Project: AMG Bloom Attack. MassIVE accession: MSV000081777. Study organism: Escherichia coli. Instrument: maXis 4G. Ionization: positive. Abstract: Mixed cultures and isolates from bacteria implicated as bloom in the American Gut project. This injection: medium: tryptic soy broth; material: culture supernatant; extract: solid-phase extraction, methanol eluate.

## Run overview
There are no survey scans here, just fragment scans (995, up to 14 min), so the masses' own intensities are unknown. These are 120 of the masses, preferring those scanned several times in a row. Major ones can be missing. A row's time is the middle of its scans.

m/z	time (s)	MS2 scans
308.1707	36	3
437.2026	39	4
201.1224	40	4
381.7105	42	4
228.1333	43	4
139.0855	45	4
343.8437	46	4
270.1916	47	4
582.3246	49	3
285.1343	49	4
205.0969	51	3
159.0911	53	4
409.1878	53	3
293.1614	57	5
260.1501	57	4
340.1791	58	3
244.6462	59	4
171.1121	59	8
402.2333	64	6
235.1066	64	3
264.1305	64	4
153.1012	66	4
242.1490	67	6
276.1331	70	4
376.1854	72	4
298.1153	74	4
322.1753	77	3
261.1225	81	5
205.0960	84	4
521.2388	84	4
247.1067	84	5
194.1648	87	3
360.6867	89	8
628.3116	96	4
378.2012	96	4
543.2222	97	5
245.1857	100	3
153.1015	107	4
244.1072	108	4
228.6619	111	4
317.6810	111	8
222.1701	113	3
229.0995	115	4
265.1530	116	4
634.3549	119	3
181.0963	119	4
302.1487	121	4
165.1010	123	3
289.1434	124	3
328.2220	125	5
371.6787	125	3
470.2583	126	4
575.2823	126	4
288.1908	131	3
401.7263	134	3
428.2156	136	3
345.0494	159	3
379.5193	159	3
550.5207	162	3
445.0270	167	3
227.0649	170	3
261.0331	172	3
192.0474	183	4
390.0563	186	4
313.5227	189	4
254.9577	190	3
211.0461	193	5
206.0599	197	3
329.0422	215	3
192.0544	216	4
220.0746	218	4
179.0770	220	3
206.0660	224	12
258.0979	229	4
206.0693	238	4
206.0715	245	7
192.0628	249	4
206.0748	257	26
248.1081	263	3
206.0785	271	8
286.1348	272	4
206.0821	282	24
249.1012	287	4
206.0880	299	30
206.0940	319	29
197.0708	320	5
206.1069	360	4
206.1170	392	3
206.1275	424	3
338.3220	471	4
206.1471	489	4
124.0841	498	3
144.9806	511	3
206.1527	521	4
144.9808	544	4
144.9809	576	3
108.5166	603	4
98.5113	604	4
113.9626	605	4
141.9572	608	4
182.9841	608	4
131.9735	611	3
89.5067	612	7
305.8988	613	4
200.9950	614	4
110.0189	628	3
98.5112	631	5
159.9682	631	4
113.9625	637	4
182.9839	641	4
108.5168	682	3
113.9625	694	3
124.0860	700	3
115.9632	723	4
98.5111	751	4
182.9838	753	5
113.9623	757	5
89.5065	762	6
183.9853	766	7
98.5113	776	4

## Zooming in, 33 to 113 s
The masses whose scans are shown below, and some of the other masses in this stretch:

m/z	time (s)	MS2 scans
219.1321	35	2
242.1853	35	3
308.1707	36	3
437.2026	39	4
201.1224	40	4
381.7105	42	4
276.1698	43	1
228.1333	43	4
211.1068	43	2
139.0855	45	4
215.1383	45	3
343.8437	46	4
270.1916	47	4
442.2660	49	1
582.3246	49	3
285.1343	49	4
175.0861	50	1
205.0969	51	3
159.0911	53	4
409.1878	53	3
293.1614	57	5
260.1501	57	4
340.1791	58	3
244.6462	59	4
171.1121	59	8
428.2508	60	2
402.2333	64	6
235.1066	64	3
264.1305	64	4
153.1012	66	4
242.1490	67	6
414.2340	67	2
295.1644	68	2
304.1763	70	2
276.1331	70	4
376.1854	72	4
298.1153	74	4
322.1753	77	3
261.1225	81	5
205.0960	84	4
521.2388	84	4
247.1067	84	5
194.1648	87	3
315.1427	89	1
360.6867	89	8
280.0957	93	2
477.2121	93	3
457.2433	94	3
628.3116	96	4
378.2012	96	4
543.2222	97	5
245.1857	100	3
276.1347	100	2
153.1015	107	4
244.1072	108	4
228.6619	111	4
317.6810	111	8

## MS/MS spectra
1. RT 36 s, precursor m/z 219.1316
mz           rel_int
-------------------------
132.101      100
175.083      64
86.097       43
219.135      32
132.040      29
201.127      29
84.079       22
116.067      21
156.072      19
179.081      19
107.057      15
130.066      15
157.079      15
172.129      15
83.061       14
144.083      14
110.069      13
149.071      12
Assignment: Tentatively Serylleucine, CC(C)CC(NC(=O)C(N)CO)C(=O)O or a related isomer (C9H18N2O4, [M+H]+). Likely class: Carboxylic acids and derivatives. A better scan would help confirm this.
Peak assignments:
83.061 C4H7N2+
84.079 C5H10N+
86.097 C5H12N+
130.066 C9H8N+
132.101 C6H14NO2+
149.071 C8H9N2O+
219.135 C9H19N2O4+ precursor

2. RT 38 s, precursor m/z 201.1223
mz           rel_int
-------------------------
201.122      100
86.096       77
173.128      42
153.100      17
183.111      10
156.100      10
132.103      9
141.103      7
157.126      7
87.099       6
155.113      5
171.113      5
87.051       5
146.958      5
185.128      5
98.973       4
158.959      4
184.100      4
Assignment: Elutes with scan 1, and the two masses fit one molecule, C9H18N2O4, as [M+H]+ there and [M+H-H2O]+ here. So this ion is probably C9H17N2O3+.
Peak assignments:
86.096 C5H12N+
132.103 C6H14NO2+
141.103 C7H13N2O+
171.113 C8H15N2O2+
173.128 C8H17N2O2+
183.111 C9H15N2O2+
201.122 C9H17N2O3+ precursor

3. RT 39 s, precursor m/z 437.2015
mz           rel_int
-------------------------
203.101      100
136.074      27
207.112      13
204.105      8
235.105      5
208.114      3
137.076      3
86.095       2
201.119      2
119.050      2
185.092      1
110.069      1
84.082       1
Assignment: Ion C20H29N4O7+, likely [M+H]+ of C20H28N4O7; structure open. Likely class: Polypeptides.
Ranked candidates for C20H28N4O7 [M+H]+:
21% CC(N)C(=O)NC(Cc1ccc(O)cc1)C(=O)N1CCCC1C(=O)NC(CO)C(=O)O (in silico)
79% other
Peak assignments:
203.101 C8H15N2O4+
207.112 C11H15N2O2+

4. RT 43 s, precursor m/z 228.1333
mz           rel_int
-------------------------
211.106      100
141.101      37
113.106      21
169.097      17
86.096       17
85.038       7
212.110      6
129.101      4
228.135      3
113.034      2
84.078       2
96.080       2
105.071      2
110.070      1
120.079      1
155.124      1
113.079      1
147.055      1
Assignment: Ion C10H18N3O3+, likely [M+H]+ of C10H17N3O3; structure open. Likely class: Carboxylic acids and derivatives.
Ranked candidates for C10H17N3O3 [M+H]+:
39% Cordycedipeptide A, CCC(C)C1NC(=O)C(CC(N)=O)NC1=O
20% CC(C)CC1NC(=O)C(CC(N)=O)NC1=O
41% other
Peak assignments:
85.038 C3H5N2O+
86.096 C5H12N+
113.106 C6H13N2+
141.101 C7H13N2O+
169.097 C8H13N2O2+
211.106 C10H15N2O3+
228.135 C10H18N3O3+ precursor

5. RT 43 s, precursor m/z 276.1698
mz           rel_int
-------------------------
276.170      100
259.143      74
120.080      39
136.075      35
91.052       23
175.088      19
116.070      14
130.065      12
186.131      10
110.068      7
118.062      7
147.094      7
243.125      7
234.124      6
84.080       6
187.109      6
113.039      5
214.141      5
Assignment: The ion is C15H22N3O2+. Likely class: Carboxylic acids and derivatives.
Ranked candidates for C15H21N3O2 [M+H]+:
41% 3-(4-aminobutyl)-6-benzylpiperazine-2,5-dione, NCCCCC1NC(=O)C(Cc2ccccc2)NC1=O
59% other
Peak assignments:
84.080 C5H10N+
113.039 C9H5+
116.070 C5H10NO2+
118.062 C3H8N3O2+
120.080 C8H10N+
130.065 C9H8N+
136.075 C8H10NO+
175.088 C10H11N2O+
234.124 C12H16N3O2+
259.143 C15H19N2O2+
276.170 C15H22N3O2+ precursor

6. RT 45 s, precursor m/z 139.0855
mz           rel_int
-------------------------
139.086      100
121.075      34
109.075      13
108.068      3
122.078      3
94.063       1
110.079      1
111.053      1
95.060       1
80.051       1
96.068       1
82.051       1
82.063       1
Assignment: Ion C7H11N2O+, likely [M+H]+ of C7H10N2O; structure open.
Ranked candidates for C7H10N2O [M+H]+:
24% 2-(3-methylpyrazin-2-yl)ethanol, Cc1nccnc1CCO
21% 2-(6-methylpyrazin-2-yl)ethanol, Cc1cncc(CCO)n1
5% 2-(5-methylpyrazin-2-yl)ethanol, Cc1cnc(CCO)cn1
3% 3-(2-methyl-1H-imidazol-5-yl)prop-2-en-1-ol, Cc1ncc(C=CCO)[nH]1
47% other
Peak assignments:
109.075 C6H9N2+
121.075 C7H9N2+
139.086 C7H11N2O+ precursor

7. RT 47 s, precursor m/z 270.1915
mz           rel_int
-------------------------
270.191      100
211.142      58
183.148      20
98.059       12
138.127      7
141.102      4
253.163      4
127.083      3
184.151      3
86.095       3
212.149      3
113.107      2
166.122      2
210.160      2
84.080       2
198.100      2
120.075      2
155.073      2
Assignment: Ion C12H24N5O2+, likely [M+H]+ of C12H23N5O2; structure open. Likely class: Carboxylic acids and derivatives.
Ranked candidates for C12H23N5O2 [M+H]+:
44% cyclo(L-Leu-Arg), CC(C)CC1NC(=O)C(CCCNC(=N)N)NC1=O
7% CCC(C)C1NC(=O)C(CCCNC(=N)N)NC1=O (in silico)
49% other
Peak assignments:
86.095 C5H12N+
98.059 C5H8NO+
113.107 C6H13N2+
138.127 C9H16N+
141.102 C7H13N2O+
183.148 C10H19N2O+
211.142 C11H19N2O2+
253.163 C12H21N4O2+
270.191 C12H24N5O2+ precursor

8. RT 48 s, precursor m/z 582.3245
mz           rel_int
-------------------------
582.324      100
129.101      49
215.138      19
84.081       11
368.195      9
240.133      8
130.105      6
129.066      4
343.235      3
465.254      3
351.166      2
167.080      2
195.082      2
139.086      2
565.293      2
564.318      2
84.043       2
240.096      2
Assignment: Ion C26H44N7O8+, likely [M+H]+ of C26H43N7O8; structure open. Likely class: Polypeptides.
Peak assignments:
84.081 C5H10N+
129.066 C5H9N2O2+
129.101 C6H13N2O+
167.080 C8H11N2O2+
215.138 C10H19N2O3+
240.133 C11H18N3O3+
351.166 C16H23N4O5+
368.195 C16H26N5O5+
582.324 C26H44N7O8+ precursor

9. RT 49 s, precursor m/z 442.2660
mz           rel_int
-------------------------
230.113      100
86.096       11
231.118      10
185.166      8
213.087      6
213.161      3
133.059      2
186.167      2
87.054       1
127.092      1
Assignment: Ion C20H36N5O6+, likely [M+H]+ of C20H35N5O6; structure open.
Ranked candidates for C20H35N5O6 [M+H]+:
10% CCC(C)C(N)C(=O)NC(C(=O)N1CCCC1C(=O)NC(CC(N)=O)C(=O)O)C(C)C (in silico)
7% CC(C)CC(N)C(=O)NC(C(=O)N1CCCC1C(=O)NC(CC(N)=O)C(=O)O)C(C)C (in silico)
83% other
Peak assignments:
86.096 C5H12N+
185.166 C10H21N2O+
213.087 C9H13N2O4+
230.113 C9H16N3O4+

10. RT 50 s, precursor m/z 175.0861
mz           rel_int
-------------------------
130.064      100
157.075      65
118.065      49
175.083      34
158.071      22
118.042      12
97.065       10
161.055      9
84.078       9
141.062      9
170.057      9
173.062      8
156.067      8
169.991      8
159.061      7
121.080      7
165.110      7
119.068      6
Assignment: Ion C10H11N2O+, likely [M+H]+ of C10H10N2O; structure open.
Ranked candidates for C10H10N2O [M+H]+:
34% 2-amino-1-(1H-indol-3-yl)ethanone, NCC(=O)c1c[nH]c2ccccc12
66% other
Peak assignments:
97.065 C6H9O+
118.065 C8H8N+
130.064 C9H8N+
157.075 C10H9N2+

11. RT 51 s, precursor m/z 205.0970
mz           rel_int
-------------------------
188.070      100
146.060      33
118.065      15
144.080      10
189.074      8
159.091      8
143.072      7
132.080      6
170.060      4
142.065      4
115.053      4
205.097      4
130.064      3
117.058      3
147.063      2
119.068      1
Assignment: Neutral formula C11H12N2O2 ([M+H]+); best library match Tryptophan, SMILES NC(Cc1c[nH]c2ccccc12)C(=O)O. Could also be O=C(O)CNCc1c[nH]c2ccccc12. Belongs to Organoheterocyclic compounds / Indoles and derivatives.
Peak assignments:
115.053 C9H7+
118.065 C8H8N+
130.064 C9H8N+
132.080 C9H10N+
142.065 C10H8N+
144.080 C10H10N+
146.060 C9H8NO+
159.091 C10H11N2+
170.060 C11H8NO+
188.070 C11H10NO2+
205.097 C11H13N2O2+ precursor

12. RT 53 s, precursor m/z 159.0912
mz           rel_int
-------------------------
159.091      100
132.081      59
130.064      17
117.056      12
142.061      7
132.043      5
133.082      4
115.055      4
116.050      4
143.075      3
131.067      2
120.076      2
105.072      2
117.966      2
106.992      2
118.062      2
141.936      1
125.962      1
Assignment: Ion C10H11N2+, likely [M+H]+ of C10H10N2; structure open. Likely class: Indoles and derivatives.
Ranked candidates for C10H10N2 [M+H]+:
39% 1,2,3,4-tetrahydropyrrolo[2,3-b]indole, c1ccc2c3c([nH]c2c1)NCC3
10% 3-(aziridin-2-yl)-1H-indole, c1ccc2c(C3CN3)c[nH]c2c1
6% 2-(1H-indol-3-yl)ethanimine, N=CCc1c[nH]c2ccccc12
45% other
Peak assignments:
115.055 C9H7+
116.050 C8H6N+
130.064 C9H8N+
132.081 C9H10N+
159.091 C10H11N2+ precursor

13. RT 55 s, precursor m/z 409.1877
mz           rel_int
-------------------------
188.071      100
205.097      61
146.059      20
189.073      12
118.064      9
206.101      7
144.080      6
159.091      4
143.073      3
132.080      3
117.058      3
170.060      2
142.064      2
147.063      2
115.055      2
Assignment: Appears at about the same time as scan 11, and the two masses fit one molecule, C11H12N2O2, as [M+H]+ there and [2M+H]+ here. So this ion is probably C22H25N4O4+.
Peak assignments:
118.064 C8H8N+
144.080 C10H10N+
146.059 C9H8NO+
188.071 C11H10NO2+
205.097 C11H13N2O2+

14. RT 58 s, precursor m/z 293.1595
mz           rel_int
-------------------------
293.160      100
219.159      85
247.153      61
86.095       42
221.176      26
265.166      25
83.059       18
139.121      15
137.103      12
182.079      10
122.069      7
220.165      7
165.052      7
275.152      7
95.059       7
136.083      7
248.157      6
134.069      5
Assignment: The ion is C14H21N4O3+. Likely class: Carboxylic acids and derivatives.
Ranked candidates for C14H20N4O3 [M+H]+:
10% CC(C)CC1NC=CN(C(Cc2cnc[nH]2)C(=O)O)C1=O (in silico)
90% other
Peak assignments:
83.059 C4H7N2+
86.095 C5H12N+
95.059 C5H7N2+
139.121 C8H15N2+
219.159 C12H19N4+
221.176 C12H21N4+
247.153 C13H19N4O+
265.166 C13H21N4O2+
275.152 C14H19N4O2+
293.160 C14H21N4O3+ precursor

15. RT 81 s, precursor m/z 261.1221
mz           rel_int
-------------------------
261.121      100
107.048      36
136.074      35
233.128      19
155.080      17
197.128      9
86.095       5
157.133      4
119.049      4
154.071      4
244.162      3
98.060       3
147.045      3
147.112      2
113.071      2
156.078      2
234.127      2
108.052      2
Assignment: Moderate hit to cyclo(tyrosyl-prolyl), c1(CC2N=C(O)C3CCCN3C2=O)ccc(O)cc1; C14H16N2O3 as [M+H]+. The formula is firmer than the structure. Class: Carboxylic acids and derivatives.
Peak assignments:
98.060 C5H8NO+
107.048 C7H7O+
113.071 C5H9N2O+
119.049 C8H7O+
136.074 C8H10NO+
147.045 C9H7O2+
155.080 C7H11N2O2+
233.128 C13H17N2O2+
261.121 C14H17N2O3+ precursor

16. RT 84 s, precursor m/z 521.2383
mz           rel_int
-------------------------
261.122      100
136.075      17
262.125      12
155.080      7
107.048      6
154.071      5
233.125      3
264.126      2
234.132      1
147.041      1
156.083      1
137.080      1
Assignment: Comes out with scan 15, and the two masses fit one molecule, C14H16N2O3, as [M+H]+ there and [2M+H]+ here. The ion is then C28H33N4O6+.
Peak assignments:
107.048 C7H7O+
136.075 C8H10NO+
154.071 C4H12NO5+
155.080 C7H11N2O2+
261.122 C14H17N2O3+

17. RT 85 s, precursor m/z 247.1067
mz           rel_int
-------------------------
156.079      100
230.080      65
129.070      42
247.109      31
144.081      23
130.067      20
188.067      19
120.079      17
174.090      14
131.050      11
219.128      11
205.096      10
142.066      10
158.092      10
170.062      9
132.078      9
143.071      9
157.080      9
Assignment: Ion C13H15N2O3+, likely [M+H]+ of C13H14N2O3; structure open.
Ranked candidates for C13H14N2O3 [M+H]+:
50% O=C(O)C1Cc2c([nH]c3ccccc23)C(CO)N1
4% O=C(O)C1Cc2c([nH]c3ccccc23)CN1CO
3% N-Acetyltryptophan, CC(=O)NC(Cc1c[nH]c2ccccc12)C(=O)O
43% other
Peak assignments:
120.079 C8H10N+
129.070 C10H9+
131.050 C9H7O+
142.066 C10H8N+
143.071 C7H11O3+
144.081 C10H10N+
174.090 C11H12NO+
205.096 C11H13N2O2+
230.080 C13H12NO3+
247.109 C13H15N2O3+ precursor

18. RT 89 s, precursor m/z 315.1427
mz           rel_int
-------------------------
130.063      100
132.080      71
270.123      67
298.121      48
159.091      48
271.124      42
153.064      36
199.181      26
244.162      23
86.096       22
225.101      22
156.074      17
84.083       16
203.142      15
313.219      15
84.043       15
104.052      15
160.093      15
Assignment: Ion formula probably C16H19N4O3+. This spectrum alone may not be enough to confirm it.
Ranked candidates:
22% CC1OC(c2ccccc2O)=NC1C(=O)NCCc1c[nH]cn1 as [M+H]+
16% CC(O)C(NC(=O)c1ccccc1O)C(=O)NCCc1cnc[nH]1 as [M+H-H2O]+
62% other
Peak assignments:
86.096 C5H12N+
132.080 C9H10N+
159.091 C10H11N2+
203.142 C14H19O+
225.101 C14H13N2O+
270.123 C15H16N3O2+

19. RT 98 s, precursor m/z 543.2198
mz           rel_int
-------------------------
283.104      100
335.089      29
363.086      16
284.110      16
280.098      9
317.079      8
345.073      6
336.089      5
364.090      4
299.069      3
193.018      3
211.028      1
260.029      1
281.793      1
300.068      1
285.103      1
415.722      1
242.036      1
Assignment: The ion is C28H32N4NaO6+. Likely class: Carboxylic acids and derivatives.
Peak assignments:
280.098 C17H14NO3+
336.089 C19H14NO5+

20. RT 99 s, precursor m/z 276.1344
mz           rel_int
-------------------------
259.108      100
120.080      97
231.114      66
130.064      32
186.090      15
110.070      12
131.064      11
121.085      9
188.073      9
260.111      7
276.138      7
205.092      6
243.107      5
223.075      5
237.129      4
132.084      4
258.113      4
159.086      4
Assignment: The ion is C14H18N3O3+. Likely class: Carboxylic acids and derivatives.
Peak assignments:
110.070 C5H8N3+
120.080 C8H10N+
130.064 C9H8N+
186.090 C12H12NO+
231.114 C13H15N2O2+
259.108 C14H15N2O3+

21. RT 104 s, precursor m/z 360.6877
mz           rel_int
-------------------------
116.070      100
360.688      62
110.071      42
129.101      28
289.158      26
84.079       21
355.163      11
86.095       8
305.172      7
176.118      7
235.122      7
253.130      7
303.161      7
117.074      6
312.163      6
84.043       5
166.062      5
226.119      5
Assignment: Small ions: 116.070 C5H10NO2+, 86.095 C5H12N+, 84.079 C5H10N+. No confident formula. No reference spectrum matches.

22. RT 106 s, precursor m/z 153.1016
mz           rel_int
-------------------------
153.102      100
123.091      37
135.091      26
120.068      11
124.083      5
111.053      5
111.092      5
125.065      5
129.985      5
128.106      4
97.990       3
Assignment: Ion C8H13N2O+, likely [M+H]+ of C8H12N2O; structure open.
Peak assignments:
111.092 C6H11N2+
123.091 C7H11N2+
135.091 C8H11N2+
153.102 C8H13N2O+ precursor

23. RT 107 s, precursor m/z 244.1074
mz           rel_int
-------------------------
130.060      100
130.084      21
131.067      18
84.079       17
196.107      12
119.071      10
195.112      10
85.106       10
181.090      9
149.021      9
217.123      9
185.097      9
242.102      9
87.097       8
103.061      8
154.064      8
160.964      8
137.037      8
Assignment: Ion formula probably C13H14N3O2+. A better scan would help confirm this.
Peak assignments:
84.079 C5H10N+
130.060 C4H8N3O2+
154.064 C11H8N+

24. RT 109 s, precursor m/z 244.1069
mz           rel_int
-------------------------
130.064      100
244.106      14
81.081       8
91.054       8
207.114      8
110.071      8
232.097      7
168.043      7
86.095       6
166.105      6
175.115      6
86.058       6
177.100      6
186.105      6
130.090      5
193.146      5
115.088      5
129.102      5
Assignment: Ion formula probably C13H14N3O2+. A better scan would help confirm this.
Peak assignments:
91.054 C7H7+
110.071 C5H8N3+
130.064 C9H8N+
168.043 C11H6NO+
244.106 C13H14N3O2+ precursor

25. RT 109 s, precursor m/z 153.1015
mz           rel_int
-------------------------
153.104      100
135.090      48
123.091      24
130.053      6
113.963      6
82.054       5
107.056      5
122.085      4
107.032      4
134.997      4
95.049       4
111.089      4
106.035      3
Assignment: Ion C8H13N2O+, likely [M+H]+ of C8H12N2O; structure open.
Peak assignments:
95.049 C6H7O+
123.091 C7H11N2+
135.090 C8H11N2+
153.104 C8H13N2O+ precursor

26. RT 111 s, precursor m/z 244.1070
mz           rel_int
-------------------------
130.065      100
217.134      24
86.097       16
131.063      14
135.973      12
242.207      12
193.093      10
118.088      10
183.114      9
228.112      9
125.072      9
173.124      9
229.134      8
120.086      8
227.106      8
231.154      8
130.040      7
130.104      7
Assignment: Ion formula probably C13H14N3O2+. A better scan would help confirm this.
Peak assignments:
125.072 C6H9N2O+
130.040 C7H4N3+
130.065 C9H8N+

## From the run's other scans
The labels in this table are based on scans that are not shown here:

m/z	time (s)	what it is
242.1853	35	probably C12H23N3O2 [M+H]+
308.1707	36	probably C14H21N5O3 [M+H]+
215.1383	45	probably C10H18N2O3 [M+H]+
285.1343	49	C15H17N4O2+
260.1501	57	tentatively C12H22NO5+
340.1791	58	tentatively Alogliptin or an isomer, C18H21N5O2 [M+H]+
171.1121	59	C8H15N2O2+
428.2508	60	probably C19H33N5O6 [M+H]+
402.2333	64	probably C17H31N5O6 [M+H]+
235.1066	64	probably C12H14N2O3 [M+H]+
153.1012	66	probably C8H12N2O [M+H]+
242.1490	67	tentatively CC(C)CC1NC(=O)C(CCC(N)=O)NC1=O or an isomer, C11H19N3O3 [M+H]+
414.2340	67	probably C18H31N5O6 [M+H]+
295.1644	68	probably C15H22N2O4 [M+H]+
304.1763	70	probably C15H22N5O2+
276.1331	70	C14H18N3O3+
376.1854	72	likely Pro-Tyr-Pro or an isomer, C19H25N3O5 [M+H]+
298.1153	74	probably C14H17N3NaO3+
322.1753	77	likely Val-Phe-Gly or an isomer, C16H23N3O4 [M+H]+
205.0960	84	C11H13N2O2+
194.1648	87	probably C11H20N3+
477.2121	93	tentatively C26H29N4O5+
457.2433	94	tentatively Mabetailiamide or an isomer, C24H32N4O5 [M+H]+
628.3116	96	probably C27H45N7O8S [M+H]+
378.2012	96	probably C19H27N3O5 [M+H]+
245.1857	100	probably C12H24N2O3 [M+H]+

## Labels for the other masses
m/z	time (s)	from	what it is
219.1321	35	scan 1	tentatively Serylleucine or an isomer, C9H18N2O4 [M+H]+
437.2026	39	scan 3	probably C20H28N4O7 [M+H]+
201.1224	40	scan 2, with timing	probably [M+H-H2O]+ of the molecule that gives 219.1321 (tentatively Serylleucine or an isomer)
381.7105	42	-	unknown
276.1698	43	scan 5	C15H22N3O2+
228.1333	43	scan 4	probably C10H17N3O3 [M+H]+
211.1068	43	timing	probably [M+H-NH3]+ of the molecule that gives 228.1333 (C10H17N3O3)
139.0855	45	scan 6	probably C7H10N2O [M+H]+
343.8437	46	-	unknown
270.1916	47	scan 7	probably C12H23N5O2 [M+H]+
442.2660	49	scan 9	probably C20H35N5O6 [M+H]+
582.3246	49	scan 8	probably C26H43N7O8 [M+H]+
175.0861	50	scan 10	probably C10H10N2O [M+H]+
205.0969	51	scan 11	putatively Tryptophan or an isomer, C11H12N2O2 [M+H]+
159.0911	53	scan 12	probably C10H10N2 [M+H]+
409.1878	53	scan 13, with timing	probably [2M+H]+ of the molecule that gives 205.0969 (putatively Tryptophan or an isomer)
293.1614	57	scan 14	C14H21N4O3+
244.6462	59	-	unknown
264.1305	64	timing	probably [M+Na]+ of the molecule that gives 242.1490 (tentatively CC(C)CC1NC(=O)C(CCC(N)=O)NC1=O or an isomer)
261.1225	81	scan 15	tentatively cyclo(tyrosyl-prolyl) or an isomer, C14H16N2O3 [M+H]+
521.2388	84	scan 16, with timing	probably [2M+H]+ of the molecule that gives 261.1225 (tentatively cyclo(tyrosyl-prolyl) or an isomer)
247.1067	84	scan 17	probably C13H14N2O3 [M+H]+
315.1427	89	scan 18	tentatively C16H19N4O3+
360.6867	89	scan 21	unknown
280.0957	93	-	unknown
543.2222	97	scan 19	C28H32N4NaO6+
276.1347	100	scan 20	C14H18N3O3+
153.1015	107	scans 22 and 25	probably C8H12N2O [M+H]+
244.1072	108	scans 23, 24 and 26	tentatively C13H14N3O2+
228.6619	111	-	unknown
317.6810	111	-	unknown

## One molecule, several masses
- At 35 s, 2 masses probably come from one molecule, tentatively Serylleucine or an isomer (C9H18N2O4): 219.1321 [M+H]+ and 201.1224 [M+H-H2O]+.
- At 43 s, 2 masses probably come from one molecule, C10H17N3O3: 228.1333 [M+H]+ and 211.1068 [M+H-NH3]+.
- At 51 s, 2 masses probably come from one molecule, putatively Tryptophan or an isomer (C11H12N2O2): 205.0969 [M+H]+ and 409.1878 [2M+H]+.
- At 67 s, 2 masses probably come from one molecule, tentatively CC(C)CC1NC(=O)C(CCC(N)=O)NC1=O or an isomer (C11H19N3O3): 242.1490 [M+H]+ and 264.1305 [M+Na]+.
- At 81 s, 2 masses probably come from one molecule, tentatively cyclo(tyrosyl-prolyl) or an isomer (C14H16N2O3): 261.1225 [M+H]+ and 521.2388 [2M+H]+.